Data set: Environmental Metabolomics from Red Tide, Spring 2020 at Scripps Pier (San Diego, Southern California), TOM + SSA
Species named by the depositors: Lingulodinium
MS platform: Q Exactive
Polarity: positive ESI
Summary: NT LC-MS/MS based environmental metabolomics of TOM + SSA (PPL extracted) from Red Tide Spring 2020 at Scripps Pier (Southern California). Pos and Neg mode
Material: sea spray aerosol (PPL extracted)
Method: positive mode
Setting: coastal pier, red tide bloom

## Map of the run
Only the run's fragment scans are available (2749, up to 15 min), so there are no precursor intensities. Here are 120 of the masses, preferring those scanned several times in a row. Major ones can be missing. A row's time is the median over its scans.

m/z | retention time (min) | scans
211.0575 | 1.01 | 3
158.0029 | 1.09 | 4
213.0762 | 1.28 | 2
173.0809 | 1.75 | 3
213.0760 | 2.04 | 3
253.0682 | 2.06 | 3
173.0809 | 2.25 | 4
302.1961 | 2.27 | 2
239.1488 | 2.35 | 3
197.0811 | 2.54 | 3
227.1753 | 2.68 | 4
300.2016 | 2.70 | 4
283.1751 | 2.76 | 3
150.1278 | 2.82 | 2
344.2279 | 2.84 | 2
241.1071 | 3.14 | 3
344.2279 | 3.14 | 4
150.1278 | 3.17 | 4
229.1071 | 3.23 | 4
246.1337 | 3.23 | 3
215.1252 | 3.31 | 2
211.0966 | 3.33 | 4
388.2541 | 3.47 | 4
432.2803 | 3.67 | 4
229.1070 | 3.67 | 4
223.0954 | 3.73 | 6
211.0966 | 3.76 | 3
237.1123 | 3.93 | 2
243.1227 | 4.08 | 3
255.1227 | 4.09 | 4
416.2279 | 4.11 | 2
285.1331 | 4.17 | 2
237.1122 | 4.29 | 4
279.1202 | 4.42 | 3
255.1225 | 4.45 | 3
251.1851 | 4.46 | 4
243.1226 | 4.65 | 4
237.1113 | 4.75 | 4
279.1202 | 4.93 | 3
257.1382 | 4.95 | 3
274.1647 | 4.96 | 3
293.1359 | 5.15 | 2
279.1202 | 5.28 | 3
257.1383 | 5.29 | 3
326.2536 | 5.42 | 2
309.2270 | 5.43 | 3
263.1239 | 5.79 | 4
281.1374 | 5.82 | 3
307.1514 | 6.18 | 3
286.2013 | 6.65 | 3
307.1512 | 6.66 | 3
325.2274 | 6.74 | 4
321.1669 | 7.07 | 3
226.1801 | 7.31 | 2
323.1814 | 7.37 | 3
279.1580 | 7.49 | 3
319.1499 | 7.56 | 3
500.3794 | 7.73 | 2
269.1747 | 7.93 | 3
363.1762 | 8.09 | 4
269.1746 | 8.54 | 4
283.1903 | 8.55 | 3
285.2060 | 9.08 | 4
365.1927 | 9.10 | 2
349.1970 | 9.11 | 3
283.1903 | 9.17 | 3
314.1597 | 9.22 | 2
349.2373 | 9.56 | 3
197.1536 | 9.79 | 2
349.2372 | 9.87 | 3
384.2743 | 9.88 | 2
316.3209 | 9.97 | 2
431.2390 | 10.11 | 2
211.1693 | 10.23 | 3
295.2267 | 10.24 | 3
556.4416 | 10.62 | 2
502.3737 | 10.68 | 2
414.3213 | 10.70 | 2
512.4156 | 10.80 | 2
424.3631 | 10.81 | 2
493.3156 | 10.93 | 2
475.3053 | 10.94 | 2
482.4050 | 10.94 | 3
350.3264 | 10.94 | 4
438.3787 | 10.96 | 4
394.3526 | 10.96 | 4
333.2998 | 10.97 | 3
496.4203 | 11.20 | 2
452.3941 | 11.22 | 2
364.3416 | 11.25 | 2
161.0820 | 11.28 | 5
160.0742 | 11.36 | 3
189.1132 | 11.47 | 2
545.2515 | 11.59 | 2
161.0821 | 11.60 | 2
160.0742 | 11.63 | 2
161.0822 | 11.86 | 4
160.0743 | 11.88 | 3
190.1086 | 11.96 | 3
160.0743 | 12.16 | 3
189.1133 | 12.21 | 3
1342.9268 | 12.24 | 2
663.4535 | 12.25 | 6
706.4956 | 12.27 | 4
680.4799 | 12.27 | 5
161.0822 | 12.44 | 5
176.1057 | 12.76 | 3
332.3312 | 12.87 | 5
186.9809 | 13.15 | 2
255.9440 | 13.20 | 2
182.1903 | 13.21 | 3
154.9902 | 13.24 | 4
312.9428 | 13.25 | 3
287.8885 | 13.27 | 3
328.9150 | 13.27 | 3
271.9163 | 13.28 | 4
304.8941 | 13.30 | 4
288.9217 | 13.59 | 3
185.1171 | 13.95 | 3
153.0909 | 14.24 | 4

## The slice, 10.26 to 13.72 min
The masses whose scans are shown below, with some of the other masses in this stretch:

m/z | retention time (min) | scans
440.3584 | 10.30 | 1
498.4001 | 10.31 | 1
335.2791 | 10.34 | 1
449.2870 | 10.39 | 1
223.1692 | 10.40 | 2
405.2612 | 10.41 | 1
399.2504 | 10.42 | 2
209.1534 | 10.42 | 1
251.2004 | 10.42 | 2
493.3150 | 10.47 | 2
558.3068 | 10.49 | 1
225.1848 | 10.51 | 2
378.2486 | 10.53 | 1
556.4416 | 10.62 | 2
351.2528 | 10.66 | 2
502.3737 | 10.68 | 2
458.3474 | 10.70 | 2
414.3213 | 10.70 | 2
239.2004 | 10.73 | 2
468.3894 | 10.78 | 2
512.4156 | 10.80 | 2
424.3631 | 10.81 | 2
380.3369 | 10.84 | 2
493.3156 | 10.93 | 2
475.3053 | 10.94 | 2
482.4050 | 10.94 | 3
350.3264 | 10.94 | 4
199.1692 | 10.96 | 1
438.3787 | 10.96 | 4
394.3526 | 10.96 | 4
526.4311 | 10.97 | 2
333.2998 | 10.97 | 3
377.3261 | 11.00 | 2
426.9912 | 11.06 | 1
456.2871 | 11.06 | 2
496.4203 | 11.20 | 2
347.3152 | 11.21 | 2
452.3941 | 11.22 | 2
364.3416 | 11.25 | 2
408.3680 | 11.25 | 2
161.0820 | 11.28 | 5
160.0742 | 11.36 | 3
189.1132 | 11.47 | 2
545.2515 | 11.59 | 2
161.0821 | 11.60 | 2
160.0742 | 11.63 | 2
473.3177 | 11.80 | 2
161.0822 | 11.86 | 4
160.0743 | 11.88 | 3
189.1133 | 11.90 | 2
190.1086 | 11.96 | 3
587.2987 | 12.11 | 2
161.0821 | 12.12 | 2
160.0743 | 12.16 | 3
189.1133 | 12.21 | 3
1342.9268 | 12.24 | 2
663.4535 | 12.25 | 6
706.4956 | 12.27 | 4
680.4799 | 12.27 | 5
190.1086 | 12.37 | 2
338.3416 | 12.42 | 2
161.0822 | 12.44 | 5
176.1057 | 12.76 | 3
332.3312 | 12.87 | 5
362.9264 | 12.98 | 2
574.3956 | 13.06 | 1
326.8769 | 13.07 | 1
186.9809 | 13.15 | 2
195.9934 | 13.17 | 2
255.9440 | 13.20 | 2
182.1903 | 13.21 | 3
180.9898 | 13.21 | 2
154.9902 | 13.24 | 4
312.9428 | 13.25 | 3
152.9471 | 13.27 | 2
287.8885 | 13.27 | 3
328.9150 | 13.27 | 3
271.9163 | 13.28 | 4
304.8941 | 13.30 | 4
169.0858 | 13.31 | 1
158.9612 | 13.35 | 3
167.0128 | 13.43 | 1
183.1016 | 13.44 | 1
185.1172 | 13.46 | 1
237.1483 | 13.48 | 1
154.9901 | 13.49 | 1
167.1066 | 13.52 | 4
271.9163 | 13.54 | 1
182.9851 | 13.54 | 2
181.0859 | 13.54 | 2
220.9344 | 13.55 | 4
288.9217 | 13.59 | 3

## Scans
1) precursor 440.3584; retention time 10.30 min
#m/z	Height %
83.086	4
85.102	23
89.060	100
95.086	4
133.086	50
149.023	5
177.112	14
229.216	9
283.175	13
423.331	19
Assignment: Ion C22H50NO7+, likely [M+NH4]+ of C22H46O7; structure open. Likely class: Organooxygen compounds.
Possible structures for C22H46O7 [M+NH4]+ (probability):
0.45 CCCCCCCCCCOCCOCCOCCOCCOCCOCCO
0.06 CC(C)CCCCCCCOCCOCCOCCOCCOCCOCCO
0.49 something else
Peak assignments:
83.086: C6H11+
85.102: C6H13+
89.060: C4H9O2+
95.086: C7H11+
177.112: C8H17O4+
229.216: C14H29O2+
283.175: C12H27O7+
423.331: C22H47O7+ loss of NH3

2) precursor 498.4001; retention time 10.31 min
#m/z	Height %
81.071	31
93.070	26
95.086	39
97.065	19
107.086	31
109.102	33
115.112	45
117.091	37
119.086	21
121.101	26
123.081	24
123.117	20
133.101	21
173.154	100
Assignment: Ion C25H56NO8+, likely [M+NH4]+ of C25H52O8; structure open. Likely class: Organooxygen compounds. This scan alone may not settle the call.
Possible structures for C25H52O8 [M+NH4]+ (probability):
0.24 CCCCOCC(C)OCC(C)OCC(C)OCC(C)OCC(C)OCC(C)OCC(C)O
0.04 CC(C)COC(C)COC(C)COC(C)COC(C)COC(C)COC(C)COC(C)CO
0.03 CCCCOC(C)COC(C)COC(C)COC(C)COC(C)COC(C)COC(C)CO
0.69 something else
Peak assignments:
81.071: C6H9+
93.070: C7H9+
95.086: C7H11+
97.065: C6H9O+
107.086: C8H11+
109.102: C8H13+
115.112: C7H15O+
117.091: C6H13O2+
119.086: C9H11+
123.117: C9H15+
173.154: C10H21O2+

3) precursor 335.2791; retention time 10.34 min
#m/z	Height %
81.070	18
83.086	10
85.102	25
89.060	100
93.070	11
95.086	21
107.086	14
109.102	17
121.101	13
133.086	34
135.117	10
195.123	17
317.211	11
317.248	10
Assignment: Ion C18H39O5+, likely [M+H]+ of C18H38O5; structure open. Likely class: Organooxygen compounds. This scan alone may not settle the call.
Peak assignments:
81.070: C6H9+
83.086: C6H11+
85.102: C6H13+
93.070: C7H9+
95.086: C7H11+
107.086: C8H11+
109.102: C8H13+
195.123: C8H19O5+

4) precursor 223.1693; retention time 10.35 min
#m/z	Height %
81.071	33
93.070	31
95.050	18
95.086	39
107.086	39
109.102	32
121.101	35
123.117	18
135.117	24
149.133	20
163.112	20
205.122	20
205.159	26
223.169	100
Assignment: Ion formula C14H23O2+; adduct and structure open.
Peak assignments:
81.071: C6H9+
93.070: C7H9+
95.050: C6H7O+
95.086: C7H11+
107.086: C8H11+
109.102: C8H13+
123.117: C9H15+
149.133: C11H17+ loss of C3H6O2
163.112: C11H15O+ loss of C3H8O
205.159: C14H21O+ loss of H2O
223.169: precursor

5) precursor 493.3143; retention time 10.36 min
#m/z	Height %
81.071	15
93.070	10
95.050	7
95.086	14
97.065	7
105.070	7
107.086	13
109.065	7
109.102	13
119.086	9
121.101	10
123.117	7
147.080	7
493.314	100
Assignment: Ion formula probably C26H46NaO7+. This ion alone may not settle the call.
Peak assignments:
81.071: C6H9+
93.070: C7H9+
95.050: C6H7O+
95.086: C7H11+
97.065: C6H9O+
105.070: C8H9+
107.086: C8H11+
109.065: C7H9O+
109.102: C8H13+
119.086: C9H11+
123.117: C9H15+
147.080: C10H11O+
493.314: precursor

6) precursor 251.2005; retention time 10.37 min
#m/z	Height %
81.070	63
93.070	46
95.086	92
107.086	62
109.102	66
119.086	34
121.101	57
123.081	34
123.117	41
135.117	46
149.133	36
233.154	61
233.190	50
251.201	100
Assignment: Ion formula C16H27O2+; adduct and structure open.
Peak assignments:
81.070: C6H9+
93.070: C7H9+
95.086: C7H11+
107.086: C8H11+
109.102: C8H13+
119.086: C9H11+
123.117: C9H15+
149.133: C11H17+
233.190: C16H25O+ loss of H2O
251.201: precursor

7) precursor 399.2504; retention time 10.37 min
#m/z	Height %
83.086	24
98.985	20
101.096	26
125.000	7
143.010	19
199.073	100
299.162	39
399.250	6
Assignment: [M+H]+ of Tri(butoxyethyl)phosphate (C18H39O7P); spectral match. CCCCOCCOP(=O)(OCCOCCCC)OCCOCCCC. Belongs to Organic phosphoric acids and derivatives.
Peak assignments:
83.086: C6H11+
98.985: H4O4P+
101.096: C6H13O+
125.000: C2H6O4P+
143.010: C2H8O5P+
199.073: C6H16O5P+
299.162: C12H28O6P+
399.250: precursor

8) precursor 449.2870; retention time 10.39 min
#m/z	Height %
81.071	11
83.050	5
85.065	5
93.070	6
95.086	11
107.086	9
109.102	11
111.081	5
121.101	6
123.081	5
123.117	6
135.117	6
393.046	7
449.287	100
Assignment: Ion formula probably C24H42NaO6+. This ion alone may not settle the call.
Peak assignments:
81.071: C6H9+
83.050: C5H7O+
85.065: C5H9O+
93.070: C7H9+
95.086: C7H11+
107.086: C8H11+
109.102: C8H13+
111.081: C7H11O+
123.117: C9H15+
449.287: precursor

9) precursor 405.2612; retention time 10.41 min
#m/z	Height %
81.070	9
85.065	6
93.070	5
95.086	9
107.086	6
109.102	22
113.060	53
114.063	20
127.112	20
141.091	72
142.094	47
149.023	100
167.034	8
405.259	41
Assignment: Ion formula probably C22H38NaO5+. This ion alone may not settle the call.
Peak assignments:
81.070: C6H9+
85.065: C5H9O+
93.070: C7H9+
95.086: C7H11+
107.086: C8H11+
109.102: C8H13+
113.060: C6H9O2+
127.112: C8H15O+
141.091: C8H13O2+
149.023: C8H5O3+
167.034: C8H7O4+
405.259: precursor

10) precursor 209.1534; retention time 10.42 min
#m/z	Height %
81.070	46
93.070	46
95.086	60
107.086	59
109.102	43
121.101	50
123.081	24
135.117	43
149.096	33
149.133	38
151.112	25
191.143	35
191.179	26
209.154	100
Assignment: Ion formula C13H21O2+; adduct and structure open.
Peak assignments:
81.070: C6H9+
93.070: C7H9+
95.086: C7H11+
107.086: C8H11+
109.102: C8H13+
149.133: C11H17+ loss of C2H4O2
151.112: C10H15O+ loss of C3H6O
191.143: C13H19O+ loss of H2O
209.154: precursor

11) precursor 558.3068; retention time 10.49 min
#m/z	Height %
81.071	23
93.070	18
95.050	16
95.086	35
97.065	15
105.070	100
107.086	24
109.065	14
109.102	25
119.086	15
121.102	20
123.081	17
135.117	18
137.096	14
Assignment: Small ions: 119.086 C9H11+, 109.102 C8H13+, 109.065 C7H9O+, 107.086 C8H11+, 105.070 C8H9+, 97.065 C6H9O+, 95.086 C7H11+, 95.050 C6H7O+, 93.070 C7H9+. Ranked ion formulas (unconfirmed): C31H44NO8+, score 0.35. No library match. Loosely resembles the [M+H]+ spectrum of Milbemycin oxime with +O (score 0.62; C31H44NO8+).

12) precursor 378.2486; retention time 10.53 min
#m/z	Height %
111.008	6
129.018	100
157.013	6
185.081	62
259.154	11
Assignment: Tentatively Tributyl citrate, CCCCOC(=O)CC(O)(CC(=O)OCCCC)C(=O)OCCCC (C18H32O7, [M+NH4]+). Likely class: Carboxylic acids and derivatives.
Possible structures for C18H32O7 [M+NH4]+ (probability):
0.70 Tributyl citrate, CCCCOC(=O)CC(O)(CC(=O)OCCCC)C(=O)OCCCC
0.05 tris(2-methylpropyl) 2-hydroxypropane-1,2,3-tricarboxylate, CC(C)COC(=O)CC(O)(CC(=O)OCC(C)C)C(=O)OCC(C)C
0.03 dibutyl 2-(1-butylperoxyethenyl)-2-hydroxybutanedioate, C=C(OOCCCC)C(O)(CC(=O)OCCCC)C(=O)OCCCC
0.22 something else
Peak assignments:
111.008: C5H3O3+
129.018: C5H5O4+
157.013: C6H5O5+
185.081: C9H13O4+
259.154: C13H23O5+

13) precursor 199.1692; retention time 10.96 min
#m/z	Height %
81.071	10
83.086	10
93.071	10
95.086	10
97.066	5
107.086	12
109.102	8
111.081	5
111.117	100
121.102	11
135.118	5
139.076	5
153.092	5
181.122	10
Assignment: Ion C12H23O2+, likely [M+H]+ of C12H22O2; structure open.
Peak assignments:
81.071: C6H9+
83.086: C6H11+
93.071: C7H9+
95.086: C7H11+
97.066: C6H9O+
107.086: C8H11+
109.102: C8H13+ loss of C4H10O2
111.081: C7H11O+ loss of C5H12O
111.117: C8H15+ loss of C4H8O2

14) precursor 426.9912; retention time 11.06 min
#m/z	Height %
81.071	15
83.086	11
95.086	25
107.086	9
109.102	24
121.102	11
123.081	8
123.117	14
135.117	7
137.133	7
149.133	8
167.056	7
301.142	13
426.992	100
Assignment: Small ions: 149.133 C11H17+, 137.133 C10H17+, 123.117 C9H15+, 109.102 C8H13+, 107.086 C8H11+, 95.086 C7H11+. No formula scored well. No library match.

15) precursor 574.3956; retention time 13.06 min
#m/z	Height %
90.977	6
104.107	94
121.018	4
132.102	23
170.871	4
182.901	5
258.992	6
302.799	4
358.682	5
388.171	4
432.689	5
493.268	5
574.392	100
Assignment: Small ions: 132.102 C6H14NO2+, 104.107 C5H14NO+. Often a marker: 104.107 (choline); isomers are possible. No formula scored well. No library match.

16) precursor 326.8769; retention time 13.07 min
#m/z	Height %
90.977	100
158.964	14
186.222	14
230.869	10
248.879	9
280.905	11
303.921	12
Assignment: Reads as salt cluster ion (C2H6O6Cl2Na4K+).

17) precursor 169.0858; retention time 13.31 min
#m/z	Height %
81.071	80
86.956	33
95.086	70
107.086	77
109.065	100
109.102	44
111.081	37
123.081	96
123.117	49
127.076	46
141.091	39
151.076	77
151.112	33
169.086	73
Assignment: Ion C9H13O3+, likely [M+H]+ of C9H12O3; structure open.
Peak assignments:
81.071: C6H9+ loss of C3H4O3
95.086: C7H11+ loss of C2H2O3
107.086: C8H11+ loss of CH2O3
109.065: C7H9O+ loss of C2H4O2
111.081: C7H11O+ loss of C2H2O2
127.076: C7H11O2+ loss of C2H2O
141.091: C8H13O2+ loss of CO
151.076: C9H11O2+ loss of H2O
169.086: precursor

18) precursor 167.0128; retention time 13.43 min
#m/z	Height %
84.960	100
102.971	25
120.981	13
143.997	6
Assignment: Reads as inorganic or metal-containing ion.

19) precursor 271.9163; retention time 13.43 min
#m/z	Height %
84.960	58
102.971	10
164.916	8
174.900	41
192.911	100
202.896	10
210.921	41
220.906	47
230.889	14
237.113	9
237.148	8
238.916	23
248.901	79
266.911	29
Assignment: Reads as inorganic or metal-containing ion.

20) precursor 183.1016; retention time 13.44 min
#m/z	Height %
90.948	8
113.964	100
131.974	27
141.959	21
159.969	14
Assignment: Reads as inorganic or metal-containing ion.

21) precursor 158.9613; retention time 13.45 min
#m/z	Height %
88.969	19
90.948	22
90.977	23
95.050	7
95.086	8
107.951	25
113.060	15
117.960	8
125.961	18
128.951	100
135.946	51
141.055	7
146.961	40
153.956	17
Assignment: Reads as inorganic or metal-containing ion.

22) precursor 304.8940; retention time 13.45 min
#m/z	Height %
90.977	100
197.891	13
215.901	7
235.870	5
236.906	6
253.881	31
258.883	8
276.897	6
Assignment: Reads as inorganic or metal-containing ion.

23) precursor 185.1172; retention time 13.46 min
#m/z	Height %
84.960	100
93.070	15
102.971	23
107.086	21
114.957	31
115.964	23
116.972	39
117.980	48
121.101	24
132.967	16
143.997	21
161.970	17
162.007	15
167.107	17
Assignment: Ion formula probably C10H17O3+. This spectrum alone may not be enough to confirm it. Much of the strong signal is not assigned to this ion.

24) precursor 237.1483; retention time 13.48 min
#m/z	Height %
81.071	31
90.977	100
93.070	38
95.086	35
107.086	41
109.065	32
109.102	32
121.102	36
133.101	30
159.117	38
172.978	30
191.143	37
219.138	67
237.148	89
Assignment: Ion formula C14H21O3+; adduct and structure open.
Peak assignments:
81.071: C6H9+
93.070: C7H9+
95.086: C7H11+
107.086: C8H11+
109.065: C7H9O+
109.102: C8H13+
159.117: C12H15+ loss of C2H6O3
191.143: C13H19O+ loss of CH2O2
219.138: C14H19O2+ loss of H2O
237.148: precursor

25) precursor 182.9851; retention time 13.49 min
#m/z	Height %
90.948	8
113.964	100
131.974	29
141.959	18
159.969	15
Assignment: Reads as inorganic or metal-containing ion.

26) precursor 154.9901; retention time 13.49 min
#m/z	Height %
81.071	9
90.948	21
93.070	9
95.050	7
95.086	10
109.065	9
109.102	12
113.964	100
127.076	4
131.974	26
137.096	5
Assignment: Reads as iron adduct ion (FeC4H7N2O+).

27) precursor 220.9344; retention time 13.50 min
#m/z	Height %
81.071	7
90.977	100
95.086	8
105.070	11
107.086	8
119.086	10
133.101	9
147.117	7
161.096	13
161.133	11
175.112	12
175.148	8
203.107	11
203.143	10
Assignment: No formula scored well. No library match.

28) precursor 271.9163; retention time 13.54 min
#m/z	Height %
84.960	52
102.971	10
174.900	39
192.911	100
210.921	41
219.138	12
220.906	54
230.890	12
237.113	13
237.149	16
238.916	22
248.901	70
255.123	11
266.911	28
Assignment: Reads as inorganic or metal-containing ion.

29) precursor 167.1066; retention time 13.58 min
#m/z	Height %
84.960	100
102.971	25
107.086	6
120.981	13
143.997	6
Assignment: Ion formula probably C10H15O2+. Much of the strong signal is not assigned to this ion.

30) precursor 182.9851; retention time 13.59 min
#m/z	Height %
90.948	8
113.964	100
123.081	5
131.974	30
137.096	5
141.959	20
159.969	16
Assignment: Reads as inorganic or metal-containing ion. This scan alone may not settle the call.

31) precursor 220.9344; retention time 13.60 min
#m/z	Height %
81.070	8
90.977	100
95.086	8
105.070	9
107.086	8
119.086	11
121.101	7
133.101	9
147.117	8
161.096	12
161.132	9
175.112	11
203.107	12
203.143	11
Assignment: No formula scored well. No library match.

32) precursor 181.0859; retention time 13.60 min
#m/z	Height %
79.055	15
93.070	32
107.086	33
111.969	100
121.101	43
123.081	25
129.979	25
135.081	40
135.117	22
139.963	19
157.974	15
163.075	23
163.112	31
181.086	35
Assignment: Ion formula C10H13O3+; adduct and structure open.
Peak assignments:
79.055: C6H7+
93.070: C7H9+ loss of C3H4O3
107.086: C8H11+ loss of C2H2O3
163.075: C10H11O2+ loss of H2O
181.086: precursor

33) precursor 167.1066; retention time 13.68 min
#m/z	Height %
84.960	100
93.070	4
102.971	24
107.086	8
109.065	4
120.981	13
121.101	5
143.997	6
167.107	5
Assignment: Ion C10H15O2+, likely [M+H]+ of C10H14O2; structure open. Much of the strong signal is not assigned to this ion.

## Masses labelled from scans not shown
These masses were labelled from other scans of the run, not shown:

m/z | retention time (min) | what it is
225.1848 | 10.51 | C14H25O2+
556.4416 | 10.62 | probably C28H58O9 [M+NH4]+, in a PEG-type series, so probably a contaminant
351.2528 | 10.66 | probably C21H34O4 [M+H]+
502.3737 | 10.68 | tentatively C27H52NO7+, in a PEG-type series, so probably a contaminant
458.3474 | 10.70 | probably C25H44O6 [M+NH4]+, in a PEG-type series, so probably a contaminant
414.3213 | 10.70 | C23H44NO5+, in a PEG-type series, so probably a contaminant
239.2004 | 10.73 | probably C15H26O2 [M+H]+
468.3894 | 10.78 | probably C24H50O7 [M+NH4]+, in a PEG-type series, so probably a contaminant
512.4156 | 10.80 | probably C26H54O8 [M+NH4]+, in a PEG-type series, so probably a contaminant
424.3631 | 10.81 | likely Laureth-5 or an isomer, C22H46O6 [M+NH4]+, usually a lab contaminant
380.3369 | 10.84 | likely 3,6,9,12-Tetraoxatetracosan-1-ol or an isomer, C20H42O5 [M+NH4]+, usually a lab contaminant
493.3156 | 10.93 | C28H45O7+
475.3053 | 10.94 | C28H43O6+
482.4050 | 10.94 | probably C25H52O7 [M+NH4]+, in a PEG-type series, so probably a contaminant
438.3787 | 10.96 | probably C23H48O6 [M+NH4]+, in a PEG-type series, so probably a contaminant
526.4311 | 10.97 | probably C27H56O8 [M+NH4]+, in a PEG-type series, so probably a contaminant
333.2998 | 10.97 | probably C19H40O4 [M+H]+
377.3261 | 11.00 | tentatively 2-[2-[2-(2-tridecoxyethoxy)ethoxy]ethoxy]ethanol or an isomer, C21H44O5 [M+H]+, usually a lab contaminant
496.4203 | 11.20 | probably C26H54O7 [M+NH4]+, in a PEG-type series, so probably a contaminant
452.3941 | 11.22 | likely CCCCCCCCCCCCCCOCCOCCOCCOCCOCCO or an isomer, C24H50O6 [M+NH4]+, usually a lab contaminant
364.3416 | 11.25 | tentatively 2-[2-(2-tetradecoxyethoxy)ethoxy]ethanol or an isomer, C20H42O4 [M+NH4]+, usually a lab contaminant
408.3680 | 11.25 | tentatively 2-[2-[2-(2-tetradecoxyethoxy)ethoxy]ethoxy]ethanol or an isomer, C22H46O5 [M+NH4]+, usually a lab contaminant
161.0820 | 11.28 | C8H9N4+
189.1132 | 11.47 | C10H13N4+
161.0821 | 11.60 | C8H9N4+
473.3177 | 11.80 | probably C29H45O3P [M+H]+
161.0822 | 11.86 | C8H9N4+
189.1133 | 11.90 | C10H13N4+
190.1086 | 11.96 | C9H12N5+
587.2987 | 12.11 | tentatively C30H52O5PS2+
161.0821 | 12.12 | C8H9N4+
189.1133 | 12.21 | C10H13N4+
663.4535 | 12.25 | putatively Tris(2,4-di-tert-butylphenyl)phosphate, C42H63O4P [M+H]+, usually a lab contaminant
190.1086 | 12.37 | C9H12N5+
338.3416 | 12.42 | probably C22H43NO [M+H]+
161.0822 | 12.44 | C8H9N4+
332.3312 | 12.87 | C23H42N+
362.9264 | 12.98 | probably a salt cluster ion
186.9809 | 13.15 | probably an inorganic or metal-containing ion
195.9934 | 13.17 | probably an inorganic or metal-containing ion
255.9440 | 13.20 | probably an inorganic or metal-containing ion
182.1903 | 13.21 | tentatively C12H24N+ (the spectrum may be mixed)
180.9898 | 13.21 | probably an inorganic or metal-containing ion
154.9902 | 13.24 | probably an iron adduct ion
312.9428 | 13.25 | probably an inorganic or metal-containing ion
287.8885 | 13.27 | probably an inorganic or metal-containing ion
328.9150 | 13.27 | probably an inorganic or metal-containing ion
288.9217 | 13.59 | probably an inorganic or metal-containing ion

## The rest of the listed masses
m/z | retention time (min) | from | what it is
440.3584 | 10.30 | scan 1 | probably C22H46O7 [M+NH4]+, in a PEG-type series, so probably a contaminant
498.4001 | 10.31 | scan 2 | probably C25H52O8 [M+NH4]+
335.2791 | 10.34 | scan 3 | probably C18H38O5 [M+H]+
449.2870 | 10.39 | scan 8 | tentatively C24H42NaO6+
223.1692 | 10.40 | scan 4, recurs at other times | C14H23O2+ (perhaps background, or a peak's tail)
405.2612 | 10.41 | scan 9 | tentatively C22H38NaO5+
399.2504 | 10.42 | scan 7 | putatively Tri(butoxyethyl)phosphate, C18H39O7P [M+H]+, usually a lab contaminant
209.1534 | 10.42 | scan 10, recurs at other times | C13H21O2+ (perhaps background, or a peak's tail)
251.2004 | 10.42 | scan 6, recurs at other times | C16H27O2+ (perhaps background, or a peak's tail)
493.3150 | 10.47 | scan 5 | tentatively C26H46NaO7+
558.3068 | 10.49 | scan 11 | no label
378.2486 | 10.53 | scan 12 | tentatively Tributyl citrate, C18H32O7 [M+NH4]+, usually a lab contaminant
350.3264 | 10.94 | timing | probably [M+NH4]+ of the molecule that gives 333.2998 (C19H40O4)
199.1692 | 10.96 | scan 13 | probably C12H22O2 [M+H]+
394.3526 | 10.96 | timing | probably [M+NH4]+ of the molecule that gives 377.3261 (C21H44O5), usually a lab contaminant
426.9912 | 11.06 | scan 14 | no label
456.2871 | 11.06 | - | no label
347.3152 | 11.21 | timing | probably [M+H]+ of the molecule that gives 364.3416 (tentatively 2-[2-(2-tetradecoxyethoxy)ethoxy]ethanol or an isomer), usually a lab contaminant
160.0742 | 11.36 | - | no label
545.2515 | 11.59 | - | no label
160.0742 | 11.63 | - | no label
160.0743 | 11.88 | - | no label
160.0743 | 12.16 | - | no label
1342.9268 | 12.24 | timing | probably [2M+NH4]+ of the molecule that gives 663.4535 (putatively Tris(2,4-di-tert-butylphenyl)phosphate), usually a lab contaminant
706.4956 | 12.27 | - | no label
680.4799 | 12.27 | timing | probably [M+NH4]+ of the molecule that gives 663.4535 (putatively Tris(2,4-di-tert-butylphenyl)phosphate), usually a lab contaminant
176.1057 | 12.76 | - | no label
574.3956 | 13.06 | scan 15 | no label
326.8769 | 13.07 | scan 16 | probably a salt cluster ion
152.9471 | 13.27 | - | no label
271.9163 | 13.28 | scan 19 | probably an inorganic or metal-containing ion
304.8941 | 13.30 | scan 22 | probably an inorganic or metal-containing ion
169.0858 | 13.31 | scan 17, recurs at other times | probably C9H12O3 [M+H]+ (perhaps background, or a peak's tail)
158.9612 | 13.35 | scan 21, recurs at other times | probably an inorganic or metal-containing ion (perhaps background, or a peak's tail)
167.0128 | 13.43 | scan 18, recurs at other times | probably an inorganic or metal-containing ion (perhaps background, or a peak's tail)
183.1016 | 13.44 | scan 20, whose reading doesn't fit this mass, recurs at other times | no label (perhaps background, or a peak's tail)
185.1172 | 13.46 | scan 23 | tentatively C10H17O3+ (the spectrum may be mixed)
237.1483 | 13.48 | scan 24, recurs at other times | C14H21O3+ (perhaps background, or a peak's tail)
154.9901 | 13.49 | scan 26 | probably an iron adduct ion
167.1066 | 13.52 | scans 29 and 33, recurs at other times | probably C10H14O2 [M+H]+ (the spectrum may be mixed) (perhaps background, or a peak's tail)
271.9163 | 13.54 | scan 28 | probably an inorganic or metal-containing ion
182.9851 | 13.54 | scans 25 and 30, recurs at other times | probably an inorganic or metal-containing ion (perhaps background, or a peak's tail)
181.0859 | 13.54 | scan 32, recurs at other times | C10H13O3+ (perhaps background, or a peak's tail)
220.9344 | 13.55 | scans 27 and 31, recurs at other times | no label (perhaps background, or a peak's tail)

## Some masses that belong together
- At 10.97 min, 2 masses probably come from one molecule, C19H40O4: 333.2998 [M+H]+ and 350.3264 [M+NH4]+.
- At 11.00 min, 2 masses probably come from one molecule, tentatively 2-[2-[2-(2-tridecoxyethoxy)ethoxy]ethoxy]ethanol or an isomer (C21H44O5), usually a lab contaminant: 377.3261 [M+H]+ and 394.3526 [M+NH4]+.
- At 11.25 min, 2 masses probably come from one molecule, tentatively 2-[2-(2-tetradecoxyethoxy)ethoxy]ethanol or an isomer (C20H42O4), usually a lab contaminant: 364.3416 [M+NH4]+ and 347.3152 [M+H]+.
- At 12.25 min, 3 masses probably come from one molecule, putatively Tris(2,4-di-tert-butylphenyl)phosphate (C42H63O4P), usually a lab contaminant: 663.4535 [M+H]+, 680.4799 [M+NH4]+ and 1342.9268 [2M+NH4]+.